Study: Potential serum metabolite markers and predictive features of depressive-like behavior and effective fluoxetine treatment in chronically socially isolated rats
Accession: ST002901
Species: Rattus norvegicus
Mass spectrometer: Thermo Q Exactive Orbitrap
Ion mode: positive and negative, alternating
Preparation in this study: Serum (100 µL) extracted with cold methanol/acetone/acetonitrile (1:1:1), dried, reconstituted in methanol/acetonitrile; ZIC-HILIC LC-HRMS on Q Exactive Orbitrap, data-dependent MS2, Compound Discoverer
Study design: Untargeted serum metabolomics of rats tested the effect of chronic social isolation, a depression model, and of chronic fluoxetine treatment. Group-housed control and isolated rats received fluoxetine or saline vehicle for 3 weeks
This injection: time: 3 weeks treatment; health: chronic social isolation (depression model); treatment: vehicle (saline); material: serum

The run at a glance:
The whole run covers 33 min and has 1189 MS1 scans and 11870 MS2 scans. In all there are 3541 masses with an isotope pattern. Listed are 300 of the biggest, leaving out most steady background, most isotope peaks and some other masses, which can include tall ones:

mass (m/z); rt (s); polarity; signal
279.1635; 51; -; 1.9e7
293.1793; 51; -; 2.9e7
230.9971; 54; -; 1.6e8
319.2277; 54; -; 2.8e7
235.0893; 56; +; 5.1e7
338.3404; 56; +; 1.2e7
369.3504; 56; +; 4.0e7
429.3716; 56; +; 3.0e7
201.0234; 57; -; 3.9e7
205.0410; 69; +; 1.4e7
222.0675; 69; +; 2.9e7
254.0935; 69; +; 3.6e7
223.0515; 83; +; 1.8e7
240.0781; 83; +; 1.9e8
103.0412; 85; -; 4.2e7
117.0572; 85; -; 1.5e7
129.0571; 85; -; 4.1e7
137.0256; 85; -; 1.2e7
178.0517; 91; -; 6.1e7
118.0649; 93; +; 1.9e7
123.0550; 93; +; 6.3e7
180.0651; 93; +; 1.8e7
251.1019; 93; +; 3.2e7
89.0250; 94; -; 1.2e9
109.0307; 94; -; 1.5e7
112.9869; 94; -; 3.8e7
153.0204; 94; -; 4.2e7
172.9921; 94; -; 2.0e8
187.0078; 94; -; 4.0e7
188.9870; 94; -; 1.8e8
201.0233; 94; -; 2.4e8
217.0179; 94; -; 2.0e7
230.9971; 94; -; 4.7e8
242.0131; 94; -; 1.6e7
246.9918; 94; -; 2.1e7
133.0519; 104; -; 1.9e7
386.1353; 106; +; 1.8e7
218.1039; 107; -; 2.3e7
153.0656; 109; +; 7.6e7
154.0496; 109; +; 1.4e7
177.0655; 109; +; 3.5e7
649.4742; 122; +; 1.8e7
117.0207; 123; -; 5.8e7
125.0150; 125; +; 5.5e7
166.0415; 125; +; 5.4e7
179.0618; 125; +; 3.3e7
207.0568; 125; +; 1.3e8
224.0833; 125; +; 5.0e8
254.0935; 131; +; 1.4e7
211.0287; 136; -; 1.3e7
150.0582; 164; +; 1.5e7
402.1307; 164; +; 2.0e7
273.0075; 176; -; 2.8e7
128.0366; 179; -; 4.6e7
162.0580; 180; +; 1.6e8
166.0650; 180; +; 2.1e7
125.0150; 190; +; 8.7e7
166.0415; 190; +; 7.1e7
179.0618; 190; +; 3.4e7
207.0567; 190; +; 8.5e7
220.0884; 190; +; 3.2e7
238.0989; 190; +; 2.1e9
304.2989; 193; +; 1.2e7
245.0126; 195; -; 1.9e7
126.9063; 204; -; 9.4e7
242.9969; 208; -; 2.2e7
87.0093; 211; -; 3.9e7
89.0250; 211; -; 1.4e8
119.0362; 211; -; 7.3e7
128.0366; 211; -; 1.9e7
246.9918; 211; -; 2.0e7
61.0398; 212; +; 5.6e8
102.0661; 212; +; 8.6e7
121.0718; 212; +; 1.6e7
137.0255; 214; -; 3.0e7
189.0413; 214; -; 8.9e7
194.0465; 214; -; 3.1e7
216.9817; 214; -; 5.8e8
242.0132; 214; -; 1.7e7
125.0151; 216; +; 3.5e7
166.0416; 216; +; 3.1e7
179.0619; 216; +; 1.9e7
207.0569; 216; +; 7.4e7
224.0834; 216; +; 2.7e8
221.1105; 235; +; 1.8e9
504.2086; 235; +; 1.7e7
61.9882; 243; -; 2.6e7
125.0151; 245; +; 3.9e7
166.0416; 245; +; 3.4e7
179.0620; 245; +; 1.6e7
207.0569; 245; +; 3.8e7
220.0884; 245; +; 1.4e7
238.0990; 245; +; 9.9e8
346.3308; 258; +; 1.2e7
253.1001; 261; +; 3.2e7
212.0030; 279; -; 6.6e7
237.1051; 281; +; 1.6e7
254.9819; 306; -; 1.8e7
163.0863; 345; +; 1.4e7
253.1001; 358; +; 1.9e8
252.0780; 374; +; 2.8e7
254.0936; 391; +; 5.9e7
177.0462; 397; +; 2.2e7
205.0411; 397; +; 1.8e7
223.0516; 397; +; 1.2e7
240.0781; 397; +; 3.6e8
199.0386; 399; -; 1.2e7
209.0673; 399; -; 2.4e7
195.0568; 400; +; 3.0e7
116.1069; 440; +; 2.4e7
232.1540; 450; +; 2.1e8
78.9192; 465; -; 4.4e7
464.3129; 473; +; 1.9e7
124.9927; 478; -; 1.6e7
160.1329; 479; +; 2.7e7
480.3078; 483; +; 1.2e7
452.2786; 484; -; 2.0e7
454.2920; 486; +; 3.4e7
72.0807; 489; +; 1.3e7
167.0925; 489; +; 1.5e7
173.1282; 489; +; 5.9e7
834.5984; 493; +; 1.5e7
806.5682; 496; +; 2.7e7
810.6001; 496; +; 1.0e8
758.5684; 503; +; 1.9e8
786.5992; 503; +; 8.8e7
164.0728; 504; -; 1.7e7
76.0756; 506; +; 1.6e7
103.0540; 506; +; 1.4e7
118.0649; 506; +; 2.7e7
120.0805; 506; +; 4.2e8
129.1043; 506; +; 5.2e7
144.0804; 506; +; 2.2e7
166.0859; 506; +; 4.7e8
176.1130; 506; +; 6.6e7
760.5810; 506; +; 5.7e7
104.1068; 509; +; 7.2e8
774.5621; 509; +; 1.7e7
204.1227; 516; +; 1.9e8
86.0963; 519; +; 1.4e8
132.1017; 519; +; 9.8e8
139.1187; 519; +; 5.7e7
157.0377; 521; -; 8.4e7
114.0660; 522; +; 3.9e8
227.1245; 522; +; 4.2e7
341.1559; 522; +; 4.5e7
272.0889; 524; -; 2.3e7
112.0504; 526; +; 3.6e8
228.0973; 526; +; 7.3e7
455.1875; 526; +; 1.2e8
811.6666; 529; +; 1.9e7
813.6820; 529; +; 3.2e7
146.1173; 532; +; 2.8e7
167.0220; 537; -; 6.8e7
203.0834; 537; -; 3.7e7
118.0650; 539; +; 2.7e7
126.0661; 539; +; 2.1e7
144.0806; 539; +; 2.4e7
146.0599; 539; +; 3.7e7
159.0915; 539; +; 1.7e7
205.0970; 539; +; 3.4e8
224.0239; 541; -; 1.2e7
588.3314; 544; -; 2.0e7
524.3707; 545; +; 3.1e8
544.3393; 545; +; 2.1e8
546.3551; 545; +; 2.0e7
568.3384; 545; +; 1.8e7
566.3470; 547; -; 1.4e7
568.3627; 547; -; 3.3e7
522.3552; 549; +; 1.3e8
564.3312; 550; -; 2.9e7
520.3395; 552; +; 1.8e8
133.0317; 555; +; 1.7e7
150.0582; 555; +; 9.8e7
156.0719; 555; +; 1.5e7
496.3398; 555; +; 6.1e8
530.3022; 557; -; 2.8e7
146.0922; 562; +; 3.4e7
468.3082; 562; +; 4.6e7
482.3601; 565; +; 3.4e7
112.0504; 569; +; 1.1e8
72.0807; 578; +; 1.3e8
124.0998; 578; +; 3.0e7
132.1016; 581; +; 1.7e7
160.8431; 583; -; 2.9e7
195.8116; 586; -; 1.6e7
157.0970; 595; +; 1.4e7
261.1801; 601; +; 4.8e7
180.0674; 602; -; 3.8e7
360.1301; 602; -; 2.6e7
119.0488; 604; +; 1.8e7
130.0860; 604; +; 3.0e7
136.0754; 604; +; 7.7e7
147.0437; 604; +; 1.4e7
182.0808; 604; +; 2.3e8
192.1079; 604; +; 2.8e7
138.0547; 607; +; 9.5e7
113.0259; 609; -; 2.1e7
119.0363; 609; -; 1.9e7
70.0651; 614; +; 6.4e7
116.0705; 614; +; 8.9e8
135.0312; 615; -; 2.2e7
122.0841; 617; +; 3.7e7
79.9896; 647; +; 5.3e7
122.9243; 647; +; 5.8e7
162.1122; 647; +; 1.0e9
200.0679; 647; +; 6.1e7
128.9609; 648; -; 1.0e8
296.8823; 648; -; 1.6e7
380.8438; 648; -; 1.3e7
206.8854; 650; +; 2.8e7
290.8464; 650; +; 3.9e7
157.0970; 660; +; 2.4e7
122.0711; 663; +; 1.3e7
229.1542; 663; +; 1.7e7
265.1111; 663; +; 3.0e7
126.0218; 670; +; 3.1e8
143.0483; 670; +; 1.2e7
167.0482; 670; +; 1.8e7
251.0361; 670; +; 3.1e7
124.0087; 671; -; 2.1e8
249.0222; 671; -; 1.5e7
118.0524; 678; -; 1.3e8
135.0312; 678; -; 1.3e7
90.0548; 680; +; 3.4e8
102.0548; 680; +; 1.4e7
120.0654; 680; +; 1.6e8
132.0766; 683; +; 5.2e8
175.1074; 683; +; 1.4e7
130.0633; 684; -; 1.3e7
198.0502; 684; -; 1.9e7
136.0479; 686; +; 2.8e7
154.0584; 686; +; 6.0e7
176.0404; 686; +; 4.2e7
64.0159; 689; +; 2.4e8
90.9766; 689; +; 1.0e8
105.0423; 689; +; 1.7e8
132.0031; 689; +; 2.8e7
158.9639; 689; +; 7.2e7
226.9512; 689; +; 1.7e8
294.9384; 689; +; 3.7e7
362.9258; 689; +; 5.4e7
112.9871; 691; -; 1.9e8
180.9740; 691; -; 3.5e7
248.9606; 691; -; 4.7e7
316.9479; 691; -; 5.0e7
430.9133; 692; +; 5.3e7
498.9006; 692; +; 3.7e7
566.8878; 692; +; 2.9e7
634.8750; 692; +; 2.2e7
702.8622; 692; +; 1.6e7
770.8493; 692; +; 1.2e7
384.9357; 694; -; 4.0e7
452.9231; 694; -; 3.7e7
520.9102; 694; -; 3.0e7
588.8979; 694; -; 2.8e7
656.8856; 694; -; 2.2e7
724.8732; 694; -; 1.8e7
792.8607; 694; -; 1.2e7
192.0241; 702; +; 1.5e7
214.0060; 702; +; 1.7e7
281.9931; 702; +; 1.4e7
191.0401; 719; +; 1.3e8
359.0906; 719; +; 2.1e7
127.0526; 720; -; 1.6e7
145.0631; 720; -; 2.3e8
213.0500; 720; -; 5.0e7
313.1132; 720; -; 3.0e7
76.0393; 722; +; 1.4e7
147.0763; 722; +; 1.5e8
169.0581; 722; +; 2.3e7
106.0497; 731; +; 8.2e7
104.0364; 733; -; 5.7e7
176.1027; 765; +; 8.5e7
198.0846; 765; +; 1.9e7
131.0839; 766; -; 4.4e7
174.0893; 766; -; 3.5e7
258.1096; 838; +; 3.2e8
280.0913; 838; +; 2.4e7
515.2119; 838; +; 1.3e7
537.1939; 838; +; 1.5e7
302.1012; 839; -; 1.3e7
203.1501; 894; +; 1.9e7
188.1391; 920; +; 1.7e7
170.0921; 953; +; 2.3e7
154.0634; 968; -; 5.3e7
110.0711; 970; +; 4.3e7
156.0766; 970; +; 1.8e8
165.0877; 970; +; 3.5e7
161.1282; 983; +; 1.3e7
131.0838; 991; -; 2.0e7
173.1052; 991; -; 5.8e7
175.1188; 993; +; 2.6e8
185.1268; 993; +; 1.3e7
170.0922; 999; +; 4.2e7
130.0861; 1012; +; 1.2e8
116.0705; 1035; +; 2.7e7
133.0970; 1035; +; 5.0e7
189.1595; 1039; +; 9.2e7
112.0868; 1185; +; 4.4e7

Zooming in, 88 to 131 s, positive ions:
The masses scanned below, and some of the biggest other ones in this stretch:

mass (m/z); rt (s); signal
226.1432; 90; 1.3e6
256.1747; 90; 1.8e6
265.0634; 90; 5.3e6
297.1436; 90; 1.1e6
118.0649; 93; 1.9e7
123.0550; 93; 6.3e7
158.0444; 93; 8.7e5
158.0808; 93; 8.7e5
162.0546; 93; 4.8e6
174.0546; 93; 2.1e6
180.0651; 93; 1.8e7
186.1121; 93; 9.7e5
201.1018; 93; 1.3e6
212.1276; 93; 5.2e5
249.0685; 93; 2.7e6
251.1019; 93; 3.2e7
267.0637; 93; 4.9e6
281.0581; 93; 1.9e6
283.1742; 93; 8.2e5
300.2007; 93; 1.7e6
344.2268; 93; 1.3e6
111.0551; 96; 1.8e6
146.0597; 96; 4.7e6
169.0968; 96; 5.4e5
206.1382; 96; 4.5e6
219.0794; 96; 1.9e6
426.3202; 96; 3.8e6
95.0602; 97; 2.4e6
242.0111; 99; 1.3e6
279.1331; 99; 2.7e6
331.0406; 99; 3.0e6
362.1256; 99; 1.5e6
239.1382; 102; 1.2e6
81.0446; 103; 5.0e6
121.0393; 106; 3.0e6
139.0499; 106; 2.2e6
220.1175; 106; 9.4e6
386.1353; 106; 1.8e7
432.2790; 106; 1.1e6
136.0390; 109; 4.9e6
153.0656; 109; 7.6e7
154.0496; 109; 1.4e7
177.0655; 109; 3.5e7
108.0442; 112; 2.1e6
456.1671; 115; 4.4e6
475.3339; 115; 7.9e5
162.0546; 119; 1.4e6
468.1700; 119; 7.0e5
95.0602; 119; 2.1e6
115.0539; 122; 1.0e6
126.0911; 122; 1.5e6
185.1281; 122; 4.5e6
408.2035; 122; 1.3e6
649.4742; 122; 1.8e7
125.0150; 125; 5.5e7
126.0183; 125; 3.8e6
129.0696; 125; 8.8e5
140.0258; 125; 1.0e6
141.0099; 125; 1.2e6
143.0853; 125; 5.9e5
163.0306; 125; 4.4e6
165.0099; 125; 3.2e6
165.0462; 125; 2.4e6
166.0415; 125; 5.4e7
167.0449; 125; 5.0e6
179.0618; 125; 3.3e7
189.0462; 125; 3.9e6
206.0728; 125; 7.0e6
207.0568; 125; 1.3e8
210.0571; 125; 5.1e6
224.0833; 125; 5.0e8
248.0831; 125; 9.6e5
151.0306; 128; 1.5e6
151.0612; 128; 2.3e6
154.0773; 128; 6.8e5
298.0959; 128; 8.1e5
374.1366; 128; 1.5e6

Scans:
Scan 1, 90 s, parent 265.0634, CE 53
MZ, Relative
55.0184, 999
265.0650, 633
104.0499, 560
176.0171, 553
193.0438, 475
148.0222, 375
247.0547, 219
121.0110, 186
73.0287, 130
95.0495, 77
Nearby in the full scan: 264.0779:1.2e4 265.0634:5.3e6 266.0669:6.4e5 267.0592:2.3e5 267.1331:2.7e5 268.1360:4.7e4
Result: Likely formula C12H12N2O3S ([M+H]+, ion C12H13N2O3S+). Likely class: Diazanaphthalenes.
Fragment ions:
- 55.0184 C3H3O+
- 73.0287 C3H5O2+
- 95.0495 C6H7O+
- 104.0499 C7H6N+
- 121.0110 C7H5S+
- 148.0222 C8H6NS+
- 176.0171 C9H6NOS+ (C3H7NO2 lost)
- 193.0438 C9H9N2OS+ (C3H4O2 lost)
- 247.0547 C12H11N2O2S+ (H2O lost)
- 265.0650 precursor

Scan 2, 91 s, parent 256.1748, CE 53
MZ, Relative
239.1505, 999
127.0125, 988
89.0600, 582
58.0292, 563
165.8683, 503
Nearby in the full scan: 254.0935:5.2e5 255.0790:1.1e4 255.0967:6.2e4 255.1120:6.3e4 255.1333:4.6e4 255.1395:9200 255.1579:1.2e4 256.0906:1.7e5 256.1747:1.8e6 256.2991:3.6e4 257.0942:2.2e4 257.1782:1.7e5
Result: Ion formula C10H26NO6+; adduct and structure open. Another ion of the same compound would help confirm this.
Fragment ions:
- 89.0600 C4H9O2+
- 239.1505 C10H23O6+ (NH3 lost)

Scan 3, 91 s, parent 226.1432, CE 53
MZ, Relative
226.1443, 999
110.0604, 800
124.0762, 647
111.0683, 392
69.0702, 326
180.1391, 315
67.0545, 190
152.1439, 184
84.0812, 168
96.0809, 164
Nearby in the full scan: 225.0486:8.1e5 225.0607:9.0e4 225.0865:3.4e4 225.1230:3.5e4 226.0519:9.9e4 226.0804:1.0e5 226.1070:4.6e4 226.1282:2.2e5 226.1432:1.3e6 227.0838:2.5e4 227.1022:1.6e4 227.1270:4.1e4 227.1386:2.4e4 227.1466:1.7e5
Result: Likely formula C12H19NO3 ([M+H]+, ion C12H20NO3+). Likely class: Carboxylic acids and derivatives.
Ranked candidates for C12H19NO3 [M+H]+:
- C=CC12CCC(=O)N1C(C(C)(C)C)OC2O 0.10
- something else 0.90
Fragment ions:
- 67.0545 C5H7+
- 69.0702 C5H9+
- 84.0812 C5H10N+
- 96.0809 C6H10N+
- 110.0604 C6H8NO+
- 124.0762 C7H10NO+
- 152.1439 C10H18N+ (C2H2O3 lost)
- 180.1391 C11H18NO+ (CH2O2 lost)
- 226.1443 precursor

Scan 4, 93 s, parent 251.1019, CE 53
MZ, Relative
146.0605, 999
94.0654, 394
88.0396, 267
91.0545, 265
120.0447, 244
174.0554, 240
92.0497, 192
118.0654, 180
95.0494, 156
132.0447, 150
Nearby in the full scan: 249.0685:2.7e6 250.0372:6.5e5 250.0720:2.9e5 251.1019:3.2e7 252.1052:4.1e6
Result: C12H14N2O4, [M+H]+: CC(=O)NC(CC(=O)c1ccccc1N)C(=O)O or an isomer (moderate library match).
Fragment ions:
- 88.0396 C3H6NO2+
- 91.0545 C7H7+
- 94.0654 C6H8N+
- 95.0494 C6H7O+
- 120.0447 C7H6NO+
- 132.0447 C8H6NO+
- 146.0605 C9H8NO+
- 174.0554 C10H8NO2+ (C2H7NO2 lost)

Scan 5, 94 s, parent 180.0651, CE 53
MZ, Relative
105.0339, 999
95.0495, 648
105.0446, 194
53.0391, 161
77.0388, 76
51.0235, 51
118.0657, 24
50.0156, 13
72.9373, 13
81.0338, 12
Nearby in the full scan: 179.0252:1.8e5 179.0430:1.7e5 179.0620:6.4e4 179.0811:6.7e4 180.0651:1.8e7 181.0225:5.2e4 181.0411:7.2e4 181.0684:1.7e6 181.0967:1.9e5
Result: Neutral formula C9H9NO3 ([M+H]+); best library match Hippuric acid, SMILES c1ccc(C(=O)NCC(=O)O)cc1.
Fragment ions:
- 51.0235 C4H3+
- 77.0388 C6H5+ phenyl
- 95.0495 C6H7O+ (C3H3NO2 lost)
- 105.0339 C7H5O+ benzoyl

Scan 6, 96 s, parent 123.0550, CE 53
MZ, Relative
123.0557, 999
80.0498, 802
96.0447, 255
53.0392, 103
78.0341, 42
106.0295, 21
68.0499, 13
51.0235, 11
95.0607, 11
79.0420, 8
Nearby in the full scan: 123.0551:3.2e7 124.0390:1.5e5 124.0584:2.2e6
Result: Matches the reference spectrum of Nicotinamide. Formula C6H6N2O, ion [M+H]+, structure NC(=O)c1cccnc1.
Fragment ions:
- 53.0392 C4H5+ (C2H2N2O lost)
- 68.0499 C4H6N+ (C2HNO lost)
- 78.0341 C5H4N+ (CH3NO lost)
- 80.0498 C5H6N+ (HNCO lost)
- 96.0447 C5H6NO+ (HCN lost)
- 106.0295 C6H4NO+ (NH3 lost)
- 123.0557 precursor

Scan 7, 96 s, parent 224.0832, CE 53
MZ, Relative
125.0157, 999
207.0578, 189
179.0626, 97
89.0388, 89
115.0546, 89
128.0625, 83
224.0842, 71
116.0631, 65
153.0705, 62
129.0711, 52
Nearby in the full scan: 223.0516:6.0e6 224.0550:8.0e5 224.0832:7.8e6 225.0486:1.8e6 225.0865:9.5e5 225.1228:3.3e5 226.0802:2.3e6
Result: Ion formula C12H15ClNO+; adduct and structure open. Likely class: Benzene and substituted derivatives.
Fragment ions:
- 89.0388 C7H5+
- 115.0546 C9H7+
- 125.0157 C7H6Cl+ (C5H9NO lost)
- 129.0711 C10H9+ (C2H6ClNO lost)
- 179.0626 C11H12Cl+ (CH3NO lost)
- 207.0578 C12H12ClO+ (NH3 lost)
- 224.0842 precursor

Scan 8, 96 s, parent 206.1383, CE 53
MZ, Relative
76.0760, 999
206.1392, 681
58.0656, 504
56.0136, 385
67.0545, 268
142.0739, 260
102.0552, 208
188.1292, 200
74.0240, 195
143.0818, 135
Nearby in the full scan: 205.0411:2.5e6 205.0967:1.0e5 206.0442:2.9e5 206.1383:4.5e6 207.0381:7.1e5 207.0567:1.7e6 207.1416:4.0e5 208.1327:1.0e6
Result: Level 3: C9H19NO4 | [M+H]+ | Dexpanthenol or isomer | CC(C)(CO)C(O)C(=O)NCCCO. Belongs to Lipids and lipid-like molecules / Fatty Acyls.
Fragment ions:
- 56.0136 C2H2NO+
- 58.0656 C3H8N+
- 67.0545 C5H7+
- 74.0240 C2H4NO2+
- 76.0760 C3H10NO+
- 102.0552 C4H8NO2+
- 188.1292 C9H18NO3+ (H2O lost)
- 206.1392 precursor

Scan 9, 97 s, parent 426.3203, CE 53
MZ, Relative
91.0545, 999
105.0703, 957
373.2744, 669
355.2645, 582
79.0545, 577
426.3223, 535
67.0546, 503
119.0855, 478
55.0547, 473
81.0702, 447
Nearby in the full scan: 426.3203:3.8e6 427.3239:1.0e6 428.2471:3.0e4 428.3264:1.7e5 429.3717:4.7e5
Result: Tentative: cholic acid (C24H40O5, [M+NH4]+), CC(CCC(=O)O)C1CCC2C3C(O)CC4CC(O)CCC4(C)C3CC(O)C12C, or a close isomer. Belongs to Lipids and lipid-like molecules > Steroids and steroid derivatives.
Fragment ions:
- 55.0547 C4H7+
- 67.0546 C5H7+
- 79.0545 C6H7+
- 81.0702 C6H9+
- 91.0545 C7H7+
- 105.0703 C8H9+
- 119.0855 C9H11+
- 355.2645 C24H35O2+
- 373.2744 C24H37O3+ (2 H2O + NH3 lost)
- 426.3223 precursor

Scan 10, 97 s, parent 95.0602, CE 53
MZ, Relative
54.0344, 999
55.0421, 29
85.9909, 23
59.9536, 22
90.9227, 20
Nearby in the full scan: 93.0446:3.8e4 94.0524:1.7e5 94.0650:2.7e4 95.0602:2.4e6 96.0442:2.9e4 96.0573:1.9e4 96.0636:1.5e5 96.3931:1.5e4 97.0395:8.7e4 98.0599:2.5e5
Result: Ion formula C5H7N2+; adduct and structure open.
Fragment ions:
- 54.0344 C3H4N+ (C2H3N lost)

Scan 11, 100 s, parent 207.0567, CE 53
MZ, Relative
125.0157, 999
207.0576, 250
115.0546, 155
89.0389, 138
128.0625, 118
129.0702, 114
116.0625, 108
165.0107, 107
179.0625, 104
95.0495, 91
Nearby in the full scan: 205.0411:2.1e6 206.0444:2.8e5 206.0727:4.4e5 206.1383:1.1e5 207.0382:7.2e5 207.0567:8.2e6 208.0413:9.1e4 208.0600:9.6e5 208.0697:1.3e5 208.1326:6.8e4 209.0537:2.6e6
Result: Ion formula C12H12ClO+; adduct and structure open.
Ranked candidates for C12H13ClO2 [M+H-H2O]+:
- 2-(2-chlorophenyl)-2-hydroxycyclohexan-1-one, O=C1CCCCC1(O)c1ccccc1Cl 0.15
- something else 0.85
Fragment ions:
- 89.0389 C7H5+
- 95.0495 C6H7O+
- 115.0546 C9H7+ (C3H5ClO lost)
- 116.0625 C9H8+•
- 125.0157 C7H6Cl+ (C5H6O lost)
- 128.0625 C10H8+•
- 129.0702 C10H9+ (C2H3ClO lost)
- 165.0107 C9H6ClO+ (C3H6 lost)
- 179.0625 C11H12Cl+ (CO lost)
- 207.0576 precursor

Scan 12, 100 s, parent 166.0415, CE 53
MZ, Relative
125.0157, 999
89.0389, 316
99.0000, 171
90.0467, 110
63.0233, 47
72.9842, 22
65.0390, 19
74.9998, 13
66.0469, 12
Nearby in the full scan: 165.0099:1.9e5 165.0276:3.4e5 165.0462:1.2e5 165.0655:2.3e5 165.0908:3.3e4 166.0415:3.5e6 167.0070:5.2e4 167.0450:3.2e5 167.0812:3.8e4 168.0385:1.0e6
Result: Ion formula C9H9ClN+; adduct and structure open.
Fragment ions:
- 63.0233 C5H3+
- 89.0389 C7H5+ (C2H4ClN lost)
- 90.0467 C7H6+•
- 99.0000 C5H4Cl+ (C4H5N lost)
- 125.0157 C7H6Cl+ (C2H3N lost)

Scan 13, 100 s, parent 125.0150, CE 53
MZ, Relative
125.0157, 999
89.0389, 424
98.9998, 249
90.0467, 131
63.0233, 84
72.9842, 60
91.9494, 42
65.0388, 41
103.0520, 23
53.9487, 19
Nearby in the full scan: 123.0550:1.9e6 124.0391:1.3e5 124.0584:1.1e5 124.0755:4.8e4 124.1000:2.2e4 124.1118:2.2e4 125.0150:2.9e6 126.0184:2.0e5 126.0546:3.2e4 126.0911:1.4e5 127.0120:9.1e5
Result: Comes out with scan 7, which has this ion among its fragments, so it may be a piece broken off in the ion source. Without that clue: Ion formula C7H6Cl+; adduct and structure open.
Fragment ions:
- 63.0233 C5H3+ (C2H3Cl lost)
- 65.0388 C5H5+ (C2HCl lost)
- 72.9842 C3H2Cl+ (C4H4 lost)
- 89.0389 C7H5+ (HCl lost)
- 90.0467 C7H6+•
- 98.9998 C5H4Cl+ (C2H2 lost)
- 125.0157 precursor

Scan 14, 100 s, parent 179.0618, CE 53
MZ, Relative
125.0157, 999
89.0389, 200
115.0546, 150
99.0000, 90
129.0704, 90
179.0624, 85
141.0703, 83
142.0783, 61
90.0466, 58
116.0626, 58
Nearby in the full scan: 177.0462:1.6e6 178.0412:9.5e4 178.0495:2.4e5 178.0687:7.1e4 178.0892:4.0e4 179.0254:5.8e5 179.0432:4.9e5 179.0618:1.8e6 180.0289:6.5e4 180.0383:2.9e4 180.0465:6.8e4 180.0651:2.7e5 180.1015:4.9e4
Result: Appears at about the same time as scan 11, which has this ion among its fragments, so it may be a piece formed before the scan. Without that clue: Ion formula C11H12Cl+; adduct and structure open. Likely class: Benzene and substituted derivatives. May be an in-source fragment.
Fragment ions:
- 89.0389 C7H5+ (C4H7Cl lost)
- 99.0000 C5H4Cl+ (C6H8 lost)
- 115.0546 C9H7+ (C2H5Cl lost)
- 125.0157 C7H6Cl+ (C4H6 lost)
- 129.0704 C10H9+ (CH3Cl lost)
- 179.0624 precursor

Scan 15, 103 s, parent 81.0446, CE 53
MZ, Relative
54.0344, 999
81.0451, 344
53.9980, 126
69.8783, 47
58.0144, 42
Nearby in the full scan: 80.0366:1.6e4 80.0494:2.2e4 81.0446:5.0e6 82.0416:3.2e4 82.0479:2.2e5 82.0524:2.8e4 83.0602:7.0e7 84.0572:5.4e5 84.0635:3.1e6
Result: Likely formula C4H4N2 ([M+H]+, ion C4H5N2+).
Ranked candidates for C4H4N2 [M+H]+:
- Pyrimidine, c1cncnc1 0.37
- Pyrazine, c1cnccn1 0.28
- Pyridazine, c1ccnnc1 0.08
- something else 0.27
Fragment ions:
- 54.0344 C3H4N+ (HCN lost)
- 81.0451 precursor

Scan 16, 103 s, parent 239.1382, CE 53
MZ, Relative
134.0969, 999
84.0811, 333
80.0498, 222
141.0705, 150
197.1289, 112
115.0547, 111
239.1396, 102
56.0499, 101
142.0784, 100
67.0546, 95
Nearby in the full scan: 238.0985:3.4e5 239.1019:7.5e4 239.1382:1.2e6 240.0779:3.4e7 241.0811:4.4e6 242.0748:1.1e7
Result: Likely formula C12H18N2O3 ([M+H]+, ion C12H19N2O3+). Likely class: Carboxylic acids and derivatives.
Ranked candidates for C12H18N2O3 [M+H]+:
- CC(=O)NC(CCCCn1cccc1)C(=O)O (in silico) 0.22
- something else 0.78
Fragment ions:
- 56.0499 C3H6N+
- 67.0546 C5H7+
- 80.0498 C5H6N+
- 84.0811 C5H10N+
- 115.0547 C9H7+
- 134.0969 C9H12N+
- 141.0705 C11H9+
- 142.0784 C11H10+•
- 197.1289 C10H17N2O2+ (C2H2O lost)
- 239.1396 precursor

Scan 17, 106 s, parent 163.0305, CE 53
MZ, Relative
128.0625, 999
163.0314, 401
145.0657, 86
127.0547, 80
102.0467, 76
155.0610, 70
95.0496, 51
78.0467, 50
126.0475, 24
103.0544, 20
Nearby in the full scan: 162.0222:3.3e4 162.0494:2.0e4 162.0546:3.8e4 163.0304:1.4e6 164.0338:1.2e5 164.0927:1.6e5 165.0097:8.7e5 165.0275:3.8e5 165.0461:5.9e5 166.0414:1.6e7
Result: Likely formula C10H7Cl ([M+H]+, ion C10H8Cl+).
Fragment ions:
- 127.0547 C10H7+ (HCl lost)
- 128.0625 C10H8+•
- 163.0314 precursor

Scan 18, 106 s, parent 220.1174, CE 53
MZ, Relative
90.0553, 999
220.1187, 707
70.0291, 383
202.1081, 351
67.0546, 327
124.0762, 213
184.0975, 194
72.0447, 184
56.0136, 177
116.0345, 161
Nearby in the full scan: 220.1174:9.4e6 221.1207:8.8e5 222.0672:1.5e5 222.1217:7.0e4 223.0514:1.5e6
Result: Putatively pantothenic acid (C9H17NO5, [M+H]+): CC(C)(CO)C(O)C(=O)NCCC(=O)O. (Organic oxygen compounds > Organooxygen compounds).
Fragment ions:
- 56.0136 C2H2NO+
- 67.0546 C5H7+
- 70.0291 C3H4NO+
- 72.0447 C3H6NO+
- 90.0553 C3H8NO2+
- 116.0345 C4H6NO3+ from *C(=O)NCCC(=O)O
- 124.0762 C7H10NO+
- 184.0975 C9H14NO3+ (2 H2O lost)
- 202.1081 C9H16NO4+ (H2O lost)
- 220.1187 precursor

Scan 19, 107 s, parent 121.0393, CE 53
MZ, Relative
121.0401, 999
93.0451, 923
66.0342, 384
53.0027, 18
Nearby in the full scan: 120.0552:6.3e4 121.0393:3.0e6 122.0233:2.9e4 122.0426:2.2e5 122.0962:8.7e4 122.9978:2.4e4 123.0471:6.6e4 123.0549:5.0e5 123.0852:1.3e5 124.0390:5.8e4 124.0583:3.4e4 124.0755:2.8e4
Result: Ion formula C6H5N2O+; adduct and structure open.
Fragment ions:
- 66.0342 C4H4N+ (C2HNO lost)
- 93.0451 C5H5N2+ (CO lost)
- 121.0401 precursor

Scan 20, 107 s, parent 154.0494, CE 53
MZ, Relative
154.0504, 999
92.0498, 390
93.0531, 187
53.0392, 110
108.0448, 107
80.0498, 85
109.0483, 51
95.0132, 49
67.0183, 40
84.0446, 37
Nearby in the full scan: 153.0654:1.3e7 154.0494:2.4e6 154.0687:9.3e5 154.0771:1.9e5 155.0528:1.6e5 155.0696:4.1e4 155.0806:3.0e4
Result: Ion formula C7H8NO3+; adduct and structure open. Likely class: Pyridines and derivatives.
Fragment ions:
- 53.0392 C4H5+
- 67.0183 C4H3O+ (C3H5NO2 lost)
- 80.0498 C5H6N+ (C2H2O3 lost)
- 84.0446 C4H6NO+ (C3H2O2 lost)
- 92.0498 C6H6N+ (CH2O3 lost)
- 95.0132 C5H3O2+ (C2H5NO lost)
- 108.0448 C6H6NO+ (CH2O2 lost)
- 154.0504 precursor

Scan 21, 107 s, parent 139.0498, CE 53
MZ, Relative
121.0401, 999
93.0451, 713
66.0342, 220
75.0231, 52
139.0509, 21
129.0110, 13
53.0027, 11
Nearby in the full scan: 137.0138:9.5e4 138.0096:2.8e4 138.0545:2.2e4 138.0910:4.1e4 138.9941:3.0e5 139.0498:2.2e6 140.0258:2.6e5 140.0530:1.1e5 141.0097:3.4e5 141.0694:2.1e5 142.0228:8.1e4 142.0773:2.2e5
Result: Likely Urocanic acid, O=C(O)C=Cc1cnc[nH]1 or a close isomer (C6H6N2O2, [M+H]+). Likely class: Azoles.
Ranked candidates for C6H6N2O2 [M+H]+:
- Urocanic acid, O=C(O)C=Cc1cnc[nH]1 0.39
- something else 0.61
Fragment ions:
- 66.0342 C4H4N+ (C2H3NO2 lost)
- 93.0451 C5H5N2+ (CH2O2 lost)
- 121.0401 C6H5N2O+ (H2O lost)
- 139.0509 precursor

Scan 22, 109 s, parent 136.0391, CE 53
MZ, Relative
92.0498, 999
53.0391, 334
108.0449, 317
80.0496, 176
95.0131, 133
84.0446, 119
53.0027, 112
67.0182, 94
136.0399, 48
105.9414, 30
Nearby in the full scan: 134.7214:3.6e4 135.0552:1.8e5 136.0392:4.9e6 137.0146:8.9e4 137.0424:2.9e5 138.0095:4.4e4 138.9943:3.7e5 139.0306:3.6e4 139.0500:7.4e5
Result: Ion formula C7H6NO2+; adduct and structure open. Likely class: Pyridines and derivatives.
Fragment ions:
- 53.0027 C3HO+ (C4H5NO lost)
- 53.0391 C4H5+ (C3HNO2 lost)
- 67.0182 C4H3O+ (C3H3NO lost)
- 80.0496 C5H6N+ (C2O2 lost)
- 92.0498 C6H6N+ (CO2 lost)
- 95.0131 C5H3O2+ (C2H3N lost)
- 108.0449 C6H6NO+ (CO lost)
- 136.0399 precursor

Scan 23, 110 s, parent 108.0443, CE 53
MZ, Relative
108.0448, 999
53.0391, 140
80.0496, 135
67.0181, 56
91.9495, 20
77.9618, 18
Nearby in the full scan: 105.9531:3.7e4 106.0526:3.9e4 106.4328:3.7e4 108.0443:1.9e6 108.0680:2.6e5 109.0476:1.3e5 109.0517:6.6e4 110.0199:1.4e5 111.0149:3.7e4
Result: Ion formula C6H6NO+; adduct and structure open. May be an in-source fragment.
Fragment ions:
- 53.0391 C4H5+ (C2HNO lost)
- 67.0181 C4H3O+ (C2H3N lost)
- 80.0496 C5H6N+ (CO lost)
- 108.0448 precursor

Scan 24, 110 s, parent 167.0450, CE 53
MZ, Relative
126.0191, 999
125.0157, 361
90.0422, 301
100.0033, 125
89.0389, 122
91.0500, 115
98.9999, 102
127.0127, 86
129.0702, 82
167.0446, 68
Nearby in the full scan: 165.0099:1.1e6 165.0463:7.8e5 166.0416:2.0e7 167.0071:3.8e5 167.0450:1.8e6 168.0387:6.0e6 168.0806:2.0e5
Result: Ion formula C9H9ClN+; adduct and structure open. The selected precursor is its M+1 isotope peak.

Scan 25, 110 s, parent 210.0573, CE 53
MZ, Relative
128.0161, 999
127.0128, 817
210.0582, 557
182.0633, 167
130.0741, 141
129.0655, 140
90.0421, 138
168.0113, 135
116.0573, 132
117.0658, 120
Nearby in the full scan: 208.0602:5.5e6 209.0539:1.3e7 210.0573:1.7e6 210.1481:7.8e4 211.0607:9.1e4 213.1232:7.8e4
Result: Likely iron adduct ion: FeC9H16NO+. A better scan would help confirm this.

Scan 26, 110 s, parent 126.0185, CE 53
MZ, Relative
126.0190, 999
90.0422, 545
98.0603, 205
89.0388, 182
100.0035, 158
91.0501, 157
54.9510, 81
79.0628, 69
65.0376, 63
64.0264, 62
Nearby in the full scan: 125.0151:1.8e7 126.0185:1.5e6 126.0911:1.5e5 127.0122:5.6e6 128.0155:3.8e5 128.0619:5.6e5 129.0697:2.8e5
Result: Ion formula C7H6Cl+; adduct and structure open. The selected precursor is its M+1 isotope peak.

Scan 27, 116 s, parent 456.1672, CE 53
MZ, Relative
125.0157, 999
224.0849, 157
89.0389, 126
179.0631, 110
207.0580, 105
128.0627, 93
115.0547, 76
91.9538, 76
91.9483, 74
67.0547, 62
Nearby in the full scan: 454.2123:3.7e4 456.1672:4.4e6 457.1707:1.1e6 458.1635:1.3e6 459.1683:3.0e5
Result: Formula candidates: C24H27ClN3O4+, score 0.10.

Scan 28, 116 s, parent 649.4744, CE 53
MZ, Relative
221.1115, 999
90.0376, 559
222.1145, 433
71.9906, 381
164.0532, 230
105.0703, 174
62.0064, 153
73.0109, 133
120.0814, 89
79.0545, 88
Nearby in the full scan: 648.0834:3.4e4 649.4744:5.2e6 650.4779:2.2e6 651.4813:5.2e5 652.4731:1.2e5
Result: Unknown.

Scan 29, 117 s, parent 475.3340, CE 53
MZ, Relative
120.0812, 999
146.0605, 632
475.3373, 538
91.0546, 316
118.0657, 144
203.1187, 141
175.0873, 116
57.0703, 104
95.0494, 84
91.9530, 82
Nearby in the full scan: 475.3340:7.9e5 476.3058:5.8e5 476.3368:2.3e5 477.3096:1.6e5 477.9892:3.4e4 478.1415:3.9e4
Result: Formula only (level 4): C28H46N2O2S, [M+H]+.
Fragment ions:
- 57.0703 C4H9+
- 91.0546 C7H7+
- 95.0494 C6H7O+
- 118.0657 C8H8N+
- 120.0812 C8H10N+
- 146.0605 C9H8NO+
- 175.0873 C10H11N2O+
- 203.1187 C12H15N2O+
- 475.3373 precursor

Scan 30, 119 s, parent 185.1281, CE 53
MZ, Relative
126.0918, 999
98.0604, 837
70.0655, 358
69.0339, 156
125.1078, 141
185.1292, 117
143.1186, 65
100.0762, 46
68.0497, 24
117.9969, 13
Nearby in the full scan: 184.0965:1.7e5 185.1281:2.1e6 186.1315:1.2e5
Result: Ion formula C9H17N2O2+; adduct and structure open. Likely class: Pyrrolidines.
Fragment ions:
- 69.0339 C4H5O+
- 70.0655 C4H8N+
- 98.0604 C5H8NO+ (C4H9NO lost)
- 100.0762 C5H10NO+ (C4H7NO lost)
- 125.1078 C7H13N2+ (C2H4O2 lost)
- 126.0918 C7H12NO+ (C2H5NO lost)
- 143.1186 C7H15N2O+ (C2H2O lost)
- 185.1292 precursor

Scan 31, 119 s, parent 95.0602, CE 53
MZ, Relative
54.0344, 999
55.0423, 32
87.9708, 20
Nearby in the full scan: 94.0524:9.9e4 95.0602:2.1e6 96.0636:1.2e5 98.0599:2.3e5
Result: Ion formula C5H7N2+; adduct and structure open.
Fragment ions:
- 54.0344 C3H4N+ (C2H3N lost)

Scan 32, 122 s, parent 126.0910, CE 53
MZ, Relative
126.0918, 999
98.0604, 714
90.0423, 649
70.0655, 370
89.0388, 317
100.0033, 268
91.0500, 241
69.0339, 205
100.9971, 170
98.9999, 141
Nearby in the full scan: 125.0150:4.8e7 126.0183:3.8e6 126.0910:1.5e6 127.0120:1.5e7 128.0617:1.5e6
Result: Appears at about the same time as scan 30, which has this ion among its fragments, so it may be a piece formed before the scan. From this scan alone: Ion formula C7H12NO+; adduct and structure open. May be an in-source fragment. The spectrum may be mixed.

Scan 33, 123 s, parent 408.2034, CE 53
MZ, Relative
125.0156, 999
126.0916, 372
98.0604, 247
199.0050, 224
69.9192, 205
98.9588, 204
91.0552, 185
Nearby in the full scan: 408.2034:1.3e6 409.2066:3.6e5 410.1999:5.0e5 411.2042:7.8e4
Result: No confident match or formula.

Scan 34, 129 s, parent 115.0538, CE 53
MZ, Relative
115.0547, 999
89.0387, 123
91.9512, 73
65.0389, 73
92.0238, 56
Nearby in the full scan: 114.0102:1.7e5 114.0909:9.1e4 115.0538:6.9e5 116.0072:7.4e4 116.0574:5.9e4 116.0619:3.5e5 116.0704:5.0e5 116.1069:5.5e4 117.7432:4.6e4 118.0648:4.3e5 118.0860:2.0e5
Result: Tentative composition C9H7+.
Fragment ions:
- 65.0389 C5H5+ (C4H2 lost)
- 89.0387 C7H5+ (C2H2 lost)
- 115.0547 precursor

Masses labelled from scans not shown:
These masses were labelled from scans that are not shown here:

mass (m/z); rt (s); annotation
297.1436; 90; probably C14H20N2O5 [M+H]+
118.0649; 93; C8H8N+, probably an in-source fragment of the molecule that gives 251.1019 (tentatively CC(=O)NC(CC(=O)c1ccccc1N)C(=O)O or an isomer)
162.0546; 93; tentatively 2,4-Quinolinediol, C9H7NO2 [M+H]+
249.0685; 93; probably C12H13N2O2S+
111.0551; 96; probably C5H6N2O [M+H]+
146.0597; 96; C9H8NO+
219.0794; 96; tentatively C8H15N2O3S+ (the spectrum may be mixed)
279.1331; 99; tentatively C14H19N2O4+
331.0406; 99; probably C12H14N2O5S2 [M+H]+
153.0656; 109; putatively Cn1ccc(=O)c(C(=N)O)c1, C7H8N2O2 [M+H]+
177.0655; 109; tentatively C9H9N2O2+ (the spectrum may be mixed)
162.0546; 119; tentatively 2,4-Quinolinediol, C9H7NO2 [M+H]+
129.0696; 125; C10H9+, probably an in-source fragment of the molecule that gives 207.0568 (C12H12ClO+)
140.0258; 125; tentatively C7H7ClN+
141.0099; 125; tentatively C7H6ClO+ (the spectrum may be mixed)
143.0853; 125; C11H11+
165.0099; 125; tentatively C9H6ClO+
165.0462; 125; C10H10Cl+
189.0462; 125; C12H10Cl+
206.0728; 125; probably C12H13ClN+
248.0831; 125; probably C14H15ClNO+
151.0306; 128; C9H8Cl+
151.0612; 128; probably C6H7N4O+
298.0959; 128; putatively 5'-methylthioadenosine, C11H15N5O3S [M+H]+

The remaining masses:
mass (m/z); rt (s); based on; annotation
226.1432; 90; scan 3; probably C12H19NO3 [M+H]+
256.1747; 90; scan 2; probably C10H26NO6+, in a PEG-type series, so probably a contaminant
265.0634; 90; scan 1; probably C12H12N2O3S [M+H]+
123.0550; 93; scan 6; putatively Nicotinamide, C6H6N2O [M+H]+
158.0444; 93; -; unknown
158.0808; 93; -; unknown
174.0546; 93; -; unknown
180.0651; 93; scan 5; putatively Hippuric acid, C9H9NO3 [M+H]+
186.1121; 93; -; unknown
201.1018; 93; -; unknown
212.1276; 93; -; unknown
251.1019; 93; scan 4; tentatively CC(=O)NC(CC(=O)c1ccccc1N)C(=O)O or an isomer, C12H14N2O4 [M+H]+
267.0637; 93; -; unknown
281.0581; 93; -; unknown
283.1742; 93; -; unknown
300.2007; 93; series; likely a PEG-type polymer or detergent, in a series 44.026 Da apart in neutral mass
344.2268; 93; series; likely a PEG-type polymer or detergent, in a series 44.026 Da apart in neutral mass
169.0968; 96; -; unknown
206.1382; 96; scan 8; tentatively Dexpanthenol or an isomer, C9H19NO4 [M+H]+
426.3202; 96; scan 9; tentatively cholic acid or an isomer, C24H40O5 [M+NH4]+
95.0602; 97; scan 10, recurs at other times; C5H7N2+ (perhaps background, or a peak's tail)
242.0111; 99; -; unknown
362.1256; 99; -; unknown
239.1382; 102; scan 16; probably C12H18N2O3 [M+H]+
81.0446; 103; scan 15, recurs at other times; probably C4H4N2 [M+H]+ (perhaps background, or a peak's tail)
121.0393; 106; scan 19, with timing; probably [M+H-H2O]+ of the molecule that gives 139.0499 (likely Urocanic acid or an isomer)
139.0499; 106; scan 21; likely Urocanic acid or an isomer, C6H6N2O2 [M+H]+
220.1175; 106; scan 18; putatively pantothenic acid, C9H17NO5 [M+H]+
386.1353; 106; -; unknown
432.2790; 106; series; likely a PEG-type polymer or detergent, in a series 44.026 Da apart in neutral mass
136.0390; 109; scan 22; C7H6NO2+
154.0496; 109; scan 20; C7H8NO3+
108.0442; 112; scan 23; C6H6NO+
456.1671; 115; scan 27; unknown
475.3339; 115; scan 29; probably C28H46N2O2S [M+H]+
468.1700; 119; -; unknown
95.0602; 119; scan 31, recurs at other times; C5H7N2+ (perhaps background, or a peak's tail)
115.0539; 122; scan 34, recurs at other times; tentatively C9H7+ (perhaps background, or a peak's tail)
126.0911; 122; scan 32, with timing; C7H12NO+, probably an in-source fragment of the molecule that gives 185.1281 (C9H17N2O2+)
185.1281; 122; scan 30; C9H17N2O2+
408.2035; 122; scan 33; unknown
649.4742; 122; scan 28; unknown
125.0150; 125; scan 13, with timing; C7H6Cl+, probably an in-source fragment of the molecule that gives 224.0833 (C12H15ClNO+)
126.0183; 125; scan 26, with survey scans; probably an isotope peak of 125.0150
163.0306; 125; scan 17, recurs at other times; probably C10H7Cl [M+H]+ (perhaps background, or a peak's tail)
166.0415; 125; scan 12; C9H9ClN+
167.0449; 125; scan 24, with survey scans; probably an isotope peak of 166.0415
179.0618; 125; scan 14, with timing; C11H12Cl+, probably an in-source fragment of the molecule that gives 207.0568 (C12H12ClO+)
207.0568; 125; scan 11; C12H12ClO+
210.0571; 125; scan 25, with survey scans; probably an isotope peak of 207.0568
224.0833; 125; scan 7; C12H15ClNO+
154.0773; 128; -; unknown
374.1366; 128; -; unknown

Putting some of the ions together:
- At 93 s, 2 masses probably come from one molecule, tentatively CC(=O)NC(CC(=O)c1ccccc1N)C(=O)O or an isomer (C12H14N2O4): 251.1019 [M+H]+ and 118.0649 fragment.
- At 106 s, 2 masses probably come from one molecule, likely Urocanic acid or an isomer (C6H6N2O2): 139.0499 [M+H]+ and 121.0393 [M+H-H2O]+.